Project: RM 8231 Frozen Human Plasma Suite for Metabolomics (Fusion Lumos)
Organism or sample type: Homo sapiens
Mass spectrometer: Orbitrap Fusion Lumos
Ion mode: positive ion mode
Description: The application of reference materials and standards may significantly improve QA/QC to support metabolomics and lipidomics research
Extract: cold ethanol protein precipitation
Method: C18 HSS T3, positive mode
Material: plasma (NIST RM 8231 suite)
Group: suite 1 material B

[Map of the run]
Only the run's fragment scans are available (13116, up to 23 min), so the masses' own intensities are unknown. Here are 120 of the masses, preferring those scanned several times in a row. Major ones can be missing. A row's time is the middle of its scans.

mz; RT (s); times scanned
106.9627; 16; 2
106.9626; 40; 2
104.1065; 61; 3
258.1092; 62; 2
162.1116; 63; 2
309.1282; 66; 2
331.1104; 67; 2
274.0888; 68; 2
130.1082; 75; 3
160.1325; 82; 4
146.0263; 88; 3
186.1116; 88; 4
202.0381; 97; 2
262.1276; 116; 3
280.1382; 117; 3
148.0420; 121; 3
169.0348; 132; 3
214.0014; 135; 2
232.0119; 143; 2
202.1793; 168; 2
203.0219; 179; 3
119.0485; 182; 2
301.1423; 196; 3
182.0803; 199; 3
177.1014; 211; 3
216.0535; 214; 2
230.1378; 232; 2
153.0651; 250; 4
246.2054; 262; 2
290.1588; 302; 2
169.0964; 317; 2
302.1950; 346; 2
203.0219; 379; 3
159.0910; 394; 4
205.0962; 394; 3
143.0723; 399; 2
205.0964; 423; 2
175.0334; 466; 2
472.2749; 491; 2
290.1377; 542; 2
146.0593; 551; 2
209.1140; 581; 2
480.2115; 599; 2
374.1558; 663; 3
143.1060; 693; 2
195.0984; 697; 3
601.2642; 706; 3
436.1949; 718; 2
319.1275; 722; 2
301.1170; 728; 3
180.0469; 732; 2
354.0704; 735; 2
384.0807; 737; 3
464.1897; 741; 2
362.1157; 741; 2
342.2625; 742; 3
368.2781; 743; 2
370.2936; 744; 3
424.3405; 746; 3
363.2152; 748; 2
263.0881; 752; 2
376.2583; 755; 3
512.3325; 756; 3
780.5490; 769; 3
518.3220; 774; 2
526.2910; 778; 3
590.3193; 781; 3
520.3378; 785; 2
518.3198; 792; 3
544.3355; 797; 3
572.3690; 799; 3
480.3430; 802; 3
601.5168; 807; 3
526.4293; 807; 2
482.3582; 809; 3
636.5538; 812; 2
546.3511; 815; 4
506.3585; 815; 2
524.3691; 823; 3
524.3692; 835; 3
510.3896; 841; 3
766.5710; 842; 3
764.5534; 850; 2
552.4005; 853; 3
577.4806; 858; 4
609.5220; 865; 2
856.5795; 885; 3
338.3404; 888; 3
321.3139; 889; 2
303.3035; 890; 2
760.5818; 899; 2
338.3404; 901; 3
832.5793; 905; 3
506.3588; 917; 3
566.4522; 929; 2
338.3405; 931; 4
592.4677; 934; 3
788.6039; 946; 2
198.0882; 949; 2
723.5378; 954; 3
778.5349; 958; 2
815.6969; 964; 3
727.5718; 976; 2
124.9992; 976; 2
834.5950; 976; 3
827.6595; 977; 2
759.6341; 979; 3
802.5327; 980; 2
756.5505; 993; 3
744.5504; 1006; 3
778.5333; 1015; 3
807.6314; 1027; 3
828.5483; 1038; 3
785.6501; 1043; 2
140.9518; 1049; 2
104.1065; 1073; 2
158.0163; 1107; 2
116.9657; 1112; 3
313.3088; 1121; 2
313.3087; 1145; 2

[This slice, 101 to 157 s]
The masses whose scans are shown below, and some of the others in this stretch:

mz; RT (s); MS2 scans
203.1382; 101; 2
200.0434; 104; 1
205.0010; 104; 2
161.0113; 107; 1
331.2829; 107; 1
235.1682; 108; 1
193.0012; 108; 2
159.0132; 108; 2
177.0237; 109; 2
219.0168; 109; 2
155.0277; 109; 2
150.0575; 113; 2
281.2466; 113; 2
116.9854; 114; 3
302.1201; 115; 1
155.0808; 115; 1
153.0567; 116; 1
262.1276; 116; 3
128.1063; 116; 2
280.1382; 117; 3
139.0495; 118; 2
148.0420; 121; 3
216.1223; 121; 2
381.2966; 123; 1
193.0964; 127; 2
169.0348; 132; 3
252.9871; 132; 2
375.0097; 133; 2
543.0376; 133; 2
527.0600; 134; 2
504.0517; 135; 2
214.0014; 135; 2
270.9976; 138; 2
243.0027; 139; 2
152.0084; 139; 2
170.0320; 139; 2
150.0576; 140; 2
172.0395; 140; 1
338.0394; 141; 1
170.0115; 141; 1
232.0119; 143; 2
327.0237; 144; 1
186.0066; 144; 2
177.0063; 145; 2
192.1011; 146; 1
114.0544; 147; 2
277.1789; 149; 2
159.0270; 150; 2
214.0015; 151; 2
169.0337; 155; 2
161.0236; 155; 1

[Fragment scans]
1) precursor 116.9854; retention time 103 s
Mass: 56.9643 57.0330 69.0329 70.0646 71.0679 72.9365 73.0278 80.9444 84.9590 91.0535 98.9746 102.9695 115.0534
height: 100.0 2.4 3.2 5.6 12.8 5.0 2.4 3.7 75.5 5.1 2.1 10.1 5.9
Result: Likely inorganic or metal-containing ion. Confidence 0.80.

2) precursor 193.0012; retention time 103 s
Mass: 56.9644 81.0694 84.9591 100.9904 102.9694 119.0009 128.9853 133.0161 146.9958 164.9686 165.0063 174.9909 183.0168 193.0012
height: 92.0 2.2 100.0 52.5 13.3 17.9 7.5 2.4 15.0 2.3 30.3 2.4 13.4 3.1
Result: Probably not a sample metabolite as such: calcium adduct ion, CaC4H9O6+. Confidence 0.77.

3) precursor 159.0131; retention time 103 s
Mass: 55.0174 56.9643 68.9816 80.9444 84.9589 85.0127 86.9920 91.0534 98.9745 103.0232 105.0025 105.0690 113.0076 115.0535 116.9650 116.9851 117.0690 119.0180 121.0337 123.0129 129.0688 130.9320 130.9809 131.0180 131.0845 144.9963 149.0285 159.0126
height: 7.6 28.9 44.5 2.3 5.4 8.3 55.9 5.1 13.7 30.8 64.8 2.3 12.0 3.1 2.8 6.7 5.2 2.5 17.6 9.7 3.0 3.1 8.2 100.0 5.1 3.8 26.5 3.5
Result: Probably not a sample metabolite as such: magnesium adduct ion, MgC4H7O5+. Confidence 0.57.

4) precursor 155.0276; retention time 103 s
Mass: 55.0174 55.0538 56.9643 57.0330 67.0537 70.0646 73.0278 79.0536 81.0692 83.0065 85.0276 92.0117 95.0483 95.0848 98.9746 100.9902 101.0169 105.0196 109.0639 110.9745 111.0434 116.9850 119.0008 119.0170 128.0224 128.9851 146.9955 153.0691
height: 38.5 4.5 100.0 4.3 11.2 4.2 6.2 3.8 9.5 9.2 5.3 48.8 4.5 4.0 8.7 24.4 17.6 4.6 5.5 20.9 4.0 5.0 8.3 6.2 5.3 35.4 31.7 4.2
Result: By mass alone: 67.0537 C5H7+, 55.0174 C3H3O+. No confident formula. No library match.

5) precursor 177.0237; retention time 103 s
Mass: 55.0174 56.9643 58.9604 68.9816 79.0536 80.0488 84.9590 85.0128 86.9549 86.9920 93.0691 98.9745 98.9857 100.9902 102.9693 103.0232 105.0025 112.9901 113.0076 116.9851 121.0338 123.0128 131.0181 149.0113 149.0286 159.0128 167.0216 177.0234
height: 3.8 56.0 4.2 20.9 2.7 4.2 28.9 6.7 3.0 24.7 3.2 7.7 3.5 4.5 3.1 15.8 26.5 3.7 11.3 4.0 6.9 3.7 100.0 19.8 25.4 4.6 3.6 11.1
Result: Mass differences fit CO to 149.0286, CH2O2 to 131.0181, CH2O2 + H2O to 113.0076, C2H2O3 to 103.0232. No confident formula. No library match.

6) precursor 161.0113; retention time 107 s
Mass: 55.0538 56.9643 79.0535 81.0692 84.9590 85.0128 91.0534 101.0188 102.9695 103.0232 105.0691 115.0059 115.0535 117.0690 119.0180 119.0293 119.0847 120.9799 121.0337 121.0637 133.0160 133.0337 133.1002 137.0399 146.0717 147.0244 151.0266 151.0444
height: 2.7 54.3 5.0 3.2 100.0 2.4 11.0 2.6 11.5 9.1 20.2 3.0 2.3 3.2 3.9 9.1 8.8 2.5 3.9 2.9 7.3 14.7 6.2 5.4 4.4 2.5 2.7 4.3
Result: Likely metal adduct ion. Confidence 0.68.

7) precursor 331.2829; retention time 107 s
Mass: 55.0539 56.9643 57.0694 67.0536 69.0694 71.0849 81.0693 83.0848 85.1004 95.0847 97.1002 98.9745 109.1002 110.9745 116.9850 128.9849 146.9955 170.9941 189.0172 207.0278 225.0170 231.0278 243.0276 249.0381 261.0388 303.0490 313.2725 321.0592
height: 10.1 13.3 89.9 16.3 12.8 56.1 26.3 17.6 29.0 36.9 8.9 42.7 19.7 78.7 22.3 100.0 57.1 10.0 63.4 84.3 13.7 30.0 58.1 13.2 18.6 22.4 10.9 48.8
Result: The ion is C19H39O4+. Some main peaks are unassigned, so the spectrum may be mixed.

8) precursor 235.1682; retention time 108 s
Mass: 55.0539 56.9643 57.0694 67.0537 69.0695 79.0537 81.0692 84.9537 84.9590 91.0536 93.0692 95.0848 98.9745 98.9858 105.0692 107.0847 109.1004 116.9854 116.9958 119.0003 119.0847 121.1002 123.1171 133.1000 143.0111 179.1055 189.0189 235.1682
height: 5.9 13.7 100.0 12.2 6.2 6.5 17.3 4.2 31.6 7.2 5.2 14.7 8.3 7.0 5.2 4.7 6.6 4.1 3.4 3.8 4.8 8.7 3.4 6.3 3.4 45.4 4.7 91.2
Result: [M+H]+ of C15H22O2; a weak lead is 3,5-Ditert-butyl-4-hydroxybenzaldehyde, CC(C)(C)c1cc(C=O)cc(C(C)(C)C)c1O or something close to it. Confidence 0.53.
Annotated peaks: 55.0539 C4H7+; 57.0694 C4H9+; 67.0537 C5H7+; 69.0695 C5H9+; 79.0537 C6H7+; 81.0692 C6H9+; 91.0536 C7H7+; 93.0692 C7H9+; 95.0848 C7H11+; 105.0692 C8H9+; 107.0847 C8H11+; 109.1004 C8H13+; 119.0847 C9H11+; 121.1002 C9H13+; 133.1000 C10H13+; 179.1055 C11H15O2+; 235.1682 C15H23O2+ (precursor)
Structure candidates for C15H22O2 [M+H]+, most likely first: 3,5-Ditert-butyl-4-hydroxybenzaldehyde, CC(C)(C)c1cc(C=O)cc(C(C)(C)C)c1O: 0.36; 3,5-Di-tert-butylsalicylaldehyde, CC(C)(C)c1cc(C=O)c(O)c(C(C)(C)C)c1: 0.12; not listed: 0.52

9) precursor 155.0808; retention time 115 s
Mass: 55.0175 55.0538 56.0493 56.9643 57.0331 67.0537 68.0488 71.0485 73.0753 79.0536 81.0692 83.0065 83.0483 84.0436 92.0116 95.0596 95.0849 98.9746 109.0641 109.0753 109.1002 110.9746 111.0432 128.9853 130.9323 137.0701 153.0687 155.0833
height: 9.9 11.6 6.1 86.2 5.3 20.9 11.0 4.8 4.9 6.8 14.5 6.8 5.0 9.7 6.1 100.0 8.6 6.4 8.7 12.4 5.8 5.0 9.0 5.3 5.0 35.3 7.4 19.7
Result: Ion C7H11N2O2+, likely [M+H]+ of C7H10N2O2; structure open. Confidence 0.89.
Annotated peaks: 55.0175 C3H3O+; 55.0538 C4H7+; 56.0493 C3H6N+; 57.0331 C3H5O+; 67.0537 C5H7+; 68.0488 C4H6N+; 71.0485 C4H7O+; 73.0753 C3H9N2+; 79.0536 C6H7+; 81.0692 C6H9+; 83.0483 C5H7O+; 84.0436 C4H6NO+; 95.0596 C5H7N2+; 109.0753 C6H9N2+; 111.0432 C6H7O2+; 137.0701 C7H9N2O+

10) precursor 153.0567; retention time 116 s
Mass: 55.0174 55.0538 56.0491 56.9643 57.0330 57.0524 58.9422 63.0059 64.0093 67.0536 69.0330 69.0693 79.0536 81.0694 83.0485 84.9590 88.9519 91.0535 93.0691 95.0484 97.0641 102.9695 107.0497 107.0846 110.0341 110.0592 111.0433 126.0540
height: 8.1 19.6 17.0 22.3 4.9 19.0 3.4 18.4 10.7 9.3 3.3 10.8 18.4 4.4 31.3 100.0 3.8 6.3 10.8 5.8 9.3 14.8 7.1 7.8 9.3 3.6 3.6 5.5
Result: No confident formula. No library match.

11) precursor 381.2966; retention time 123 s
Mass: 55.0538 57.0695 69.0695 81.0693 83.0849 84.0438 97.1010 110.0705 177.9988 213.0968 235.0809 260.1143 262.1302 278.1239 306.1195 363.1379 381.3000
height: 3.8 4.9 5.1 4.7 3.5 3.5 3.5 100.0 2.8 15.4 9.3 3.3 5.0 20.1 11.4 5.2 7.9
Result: The ion is C21H42NaO4+. This ion alone may not settle the call.

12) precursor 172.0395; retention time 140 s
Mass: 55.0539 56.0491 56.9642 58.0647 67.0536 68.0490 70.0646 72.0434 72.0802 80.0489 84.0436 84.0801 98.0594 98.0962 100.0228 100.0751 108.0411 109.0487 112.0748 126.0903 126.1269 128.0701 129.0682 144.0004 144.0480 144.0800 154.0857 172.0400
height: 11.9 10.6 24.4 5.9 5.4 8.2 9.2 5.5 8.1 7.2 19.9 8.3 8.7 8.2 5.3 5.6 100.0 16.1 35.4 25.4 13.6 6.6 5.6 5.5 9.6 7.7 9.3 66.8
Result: Likely Methionine, CSCCC(N)C(=O)O (C5H11NO2S, [M+Na]+). This ion alone may not settle the call. Confidence 0.72.
Annotated peaks: 55.0539 C4H7+; 56.0491 C3H6N+; 58.0647 C3H8N+; 67.0536 C5H7+; 68.0490 C4H6N+; 70.0646 C4H8N+; 72.0434 C3H6NO+; 72.0802 C4H10N+; 80.0489 C5H6N+; 84.0436 C4H6NO+; 84.0801 C5H10N+; 98.0594 C5H8NO+; 100.0751 C5H10NO+; 108.0411 C4H7NNaO+; 172.0400 C5H11NNaO2S+ (precursor)

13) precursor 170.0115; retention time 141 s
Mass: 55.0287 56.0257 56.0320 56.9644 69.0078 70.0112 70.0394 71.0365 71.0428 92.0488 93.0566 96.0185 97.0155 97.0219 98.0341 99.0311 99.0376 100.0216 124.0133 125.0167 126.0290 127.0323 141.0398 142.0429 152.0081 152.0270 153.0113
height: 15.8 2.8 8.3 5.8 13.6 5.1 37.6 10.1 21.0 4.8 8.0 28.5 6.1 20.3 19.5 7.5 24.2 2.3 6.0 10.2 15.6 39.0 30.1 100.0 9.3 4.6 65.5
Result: By mass alone: 96.0185 C3H2N3O+, 70.0394 C2H4N3+, 69.0078 C2HN2O+, 55.0287 C2H3N2+. No confident formula. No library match.

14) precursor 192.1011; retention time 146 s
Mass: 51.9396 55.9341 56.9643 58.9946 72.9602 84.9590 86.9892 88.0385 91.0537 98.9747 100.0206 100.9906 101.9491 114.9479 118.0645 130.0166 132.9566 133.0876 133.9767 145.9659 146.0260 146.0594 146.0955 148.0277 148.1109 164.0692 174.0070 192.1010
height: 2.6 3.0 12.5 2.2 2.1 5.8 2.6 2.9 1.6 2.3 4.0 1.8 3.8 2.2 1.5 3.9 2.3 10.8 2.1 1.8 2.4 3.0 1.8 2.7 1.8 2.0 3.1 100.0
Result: Ion formula probably C11H14NO2+. The call may need more than this one scan.

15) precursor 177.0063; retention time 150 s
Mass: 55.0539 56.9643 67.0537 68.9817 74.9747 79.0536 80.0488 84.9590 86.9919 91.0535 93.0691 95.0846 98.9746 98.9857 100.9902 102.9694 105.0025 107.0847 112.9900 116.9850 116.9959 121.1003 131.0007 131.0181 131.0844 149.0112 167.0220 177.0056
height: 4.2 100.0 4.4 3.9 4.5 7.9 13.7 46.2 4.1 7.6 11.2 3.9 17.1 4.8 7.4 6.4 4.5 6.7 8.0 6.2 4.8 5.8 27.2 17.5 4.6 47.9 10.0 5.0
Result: Probably not a sample metabolite as such: calcium adduct ion, CaC4H9O5+. Confidence 0.90.

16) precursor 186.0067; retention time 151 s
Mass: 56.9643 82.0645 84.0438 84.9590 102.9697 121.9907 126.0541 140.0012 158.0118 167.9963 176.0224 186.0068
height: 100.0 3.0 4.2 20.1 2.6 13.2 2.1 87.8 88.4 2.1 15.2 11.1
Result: Probably not a sample metabolite as such: calcium adduct ion, CaC5H8NO4+. Confidence 0.73.

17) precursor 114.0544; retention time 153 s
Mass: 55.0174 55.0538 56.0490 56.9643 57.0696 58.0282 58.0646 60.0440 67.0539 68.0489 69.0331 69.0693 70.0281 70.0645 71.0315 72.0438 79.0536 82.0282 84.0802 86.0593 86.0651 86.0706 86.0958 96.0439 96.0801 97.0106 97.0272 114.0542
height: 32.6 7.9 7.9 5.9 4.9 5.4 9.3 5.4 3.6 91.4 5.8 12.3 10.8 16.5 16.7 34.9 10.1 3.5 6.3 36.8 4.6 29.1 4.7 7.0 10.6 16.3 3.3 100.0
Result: Ion C5H8NO2+, likely [M+H]+ of C5H7NO2; structure open. Confidence 0.86.
Annotated peaks: 55.0174 C3H3O+; 55.0538 C4H7+; 56.0490 C3H6N+; 58.0282 C2H4NO+; 58.0646 C3H8N+; 60.0440 C2H6NO+; 68.0489 C4H6N+; 69.0331 C4H5O+; 70.0281 C3H4NO+; 70.0645 C4H8N+; 72.0438 C3H6NO+; 86.0593 C4H8NO+; 96.0439 C5H6NO+; 114.0542 C5H8NO2+ (precursor)

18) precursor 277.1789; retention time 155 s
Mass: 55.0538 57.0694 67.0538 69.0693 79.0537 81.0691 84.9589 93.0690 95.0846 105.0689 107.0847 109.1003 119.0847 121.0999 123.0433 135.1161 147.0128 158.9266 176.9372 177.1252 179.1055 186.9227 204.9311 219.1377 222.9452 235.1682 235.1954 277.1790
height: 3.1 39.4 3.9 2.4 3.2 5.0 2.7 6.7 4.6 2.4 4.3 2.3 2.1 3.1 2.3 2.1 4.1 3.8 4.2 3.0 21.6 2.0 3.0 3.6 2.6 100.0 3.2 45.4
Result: Ion C17H25O3+, likely [M+H]+ of C17H24O3; structure open. Confidence 0.79.
Annotated peaks: 57.0694 C4H9+; 81.0691 C6H9+; 93.0690 C7H9+; 95.0846 C7H11+; 107.0847 C8H11+; 179.1055 C11H15O2+; 235.1682 C15H23O2+; 277.1790 C17H25O3+ (precursor)
Structure candidates for C17H24O3 [M+H]+, most likely first: (2,6-ditert-butyl-4-formylphenyl) acetate, CC(=O)Oc1c(C(C)(C)C)cc(C=O)cc1C(C)(C)C: 0.28; (2,4-ditert-butyl-6-formylphenyl) acetate, CC(=O)Oc1c(C=O)cc(C(C)(C)C)cc1C(C)(C)C: 0.05; (3,6-ditert-butyl-2-formylphenyl) acetate, CC(=O)Oc1c(C(C)(C)C)ccc(C(C)(C)C)c1C=O: 0.03; CC(=O)OC=C1C=C(C(C)(C)C)C(=O)C(C(C)(C)C)=C1: 0.03; not listed: 0.61

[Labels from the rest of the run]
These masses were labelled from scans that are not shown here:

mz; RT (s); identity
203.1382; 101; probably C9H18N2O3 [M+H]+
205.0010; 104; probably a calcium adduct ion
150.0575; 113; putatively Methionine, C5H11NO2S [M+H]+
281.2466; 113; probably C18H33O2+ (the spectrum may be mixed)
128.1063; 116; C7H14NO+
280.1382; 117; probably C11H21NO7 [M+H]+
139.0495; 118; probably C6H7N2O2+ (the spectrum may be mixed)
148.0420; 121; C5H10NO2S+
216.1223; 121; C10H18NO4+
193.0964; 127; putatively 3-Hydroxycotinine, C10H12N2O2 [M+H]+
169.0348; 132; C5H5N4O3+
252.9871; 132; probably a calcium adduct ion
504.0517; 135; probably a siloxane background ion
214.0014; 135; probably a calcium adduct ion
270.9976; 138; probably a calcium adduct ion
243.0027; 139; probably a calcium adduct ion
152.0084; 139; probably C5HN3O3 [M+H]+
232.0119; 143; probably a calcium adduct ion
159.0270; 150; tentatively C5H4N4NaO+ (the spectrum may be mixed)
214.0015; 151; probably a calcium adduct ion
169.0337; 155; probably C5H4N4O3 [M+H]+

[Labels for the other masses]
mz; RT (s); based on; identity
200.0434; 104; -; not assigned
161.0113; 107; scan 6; probably a metal adduct ion
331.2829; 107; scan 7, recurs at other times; probably C19H39O4+ (the spectrum may be mixed) (perhaps background, or a peak's tail)
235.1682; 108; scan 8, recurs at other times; tentatively 3,5-Ditert-butyl-4-hydroxybenzaldehyde or an isomer, C15H22O2 [M+H]+, usually a lab contaminant (perhaps background, or a peak's tail)
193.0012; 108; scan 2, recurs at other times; probably a calcium adduct ion (perhaps background, or a peak's tail)
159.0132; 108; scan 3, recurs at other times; probably a magnesium adduct ion (perhaps background, or a peak's tail)
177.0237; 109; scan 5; not assigned
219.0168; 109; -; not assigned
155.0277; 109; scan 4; not assigned
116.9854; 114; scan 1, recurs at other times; probably an inorganic or metal-containing ion (perhaps background, or a peak's tail)
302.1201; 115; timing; probably [M+Na]+ of the molecule that gives 280.1382 (C11H21NO7)
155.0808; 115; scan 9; probably C7H10N2O2 [M+H]+
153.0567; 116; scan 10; not assigned
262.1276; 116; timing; probably [M+H-H2O]+ of the molecule that gives 280.1382 (C11H21NO7)
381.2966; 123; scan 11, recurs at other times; probably C21H42NaO4+ (perhaps background, or a peak's tail)
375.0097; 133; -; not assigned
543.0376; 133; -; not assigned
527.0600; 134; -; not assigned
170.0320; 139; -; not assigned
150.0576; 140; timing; probably [M+H]+ of the molecule that gives 172.0395 (likely Methionine)
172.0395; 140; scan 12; likely Methionine, C5H11NO2S [M+Na]+
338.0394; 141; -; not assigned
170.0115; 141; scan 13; not assigned
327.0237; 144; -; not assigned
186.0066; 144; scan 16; probably a calcium adduct ion
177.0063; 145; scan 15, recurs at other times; probably a calcium adduct ion (perhaps background, or a peak's tail)
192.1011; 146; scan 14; tentatively C11H14NO2+
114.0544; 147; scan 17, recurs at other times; probably C5H7NO2 [M+H]+ (perhaps background, or a peak's tail)
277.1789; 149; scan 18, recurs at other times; probably C17H24O3 [M+H]+ (perhaps background, or a peak's tail)
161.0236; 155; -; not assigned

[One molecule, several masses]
- At 117 s, 3 masses probably come from one molecule, C11H21NO7: 280.1382 [M+H]+, 302.1201 [M+Na]+ and 262.1276 [M+H-H2O]+.
- At 140 s, 2 masses probably come from one molecule, likely Methionine (C5H11NO2S): 172.0395 [M+Na]+ and 150.0576 [M+H]+.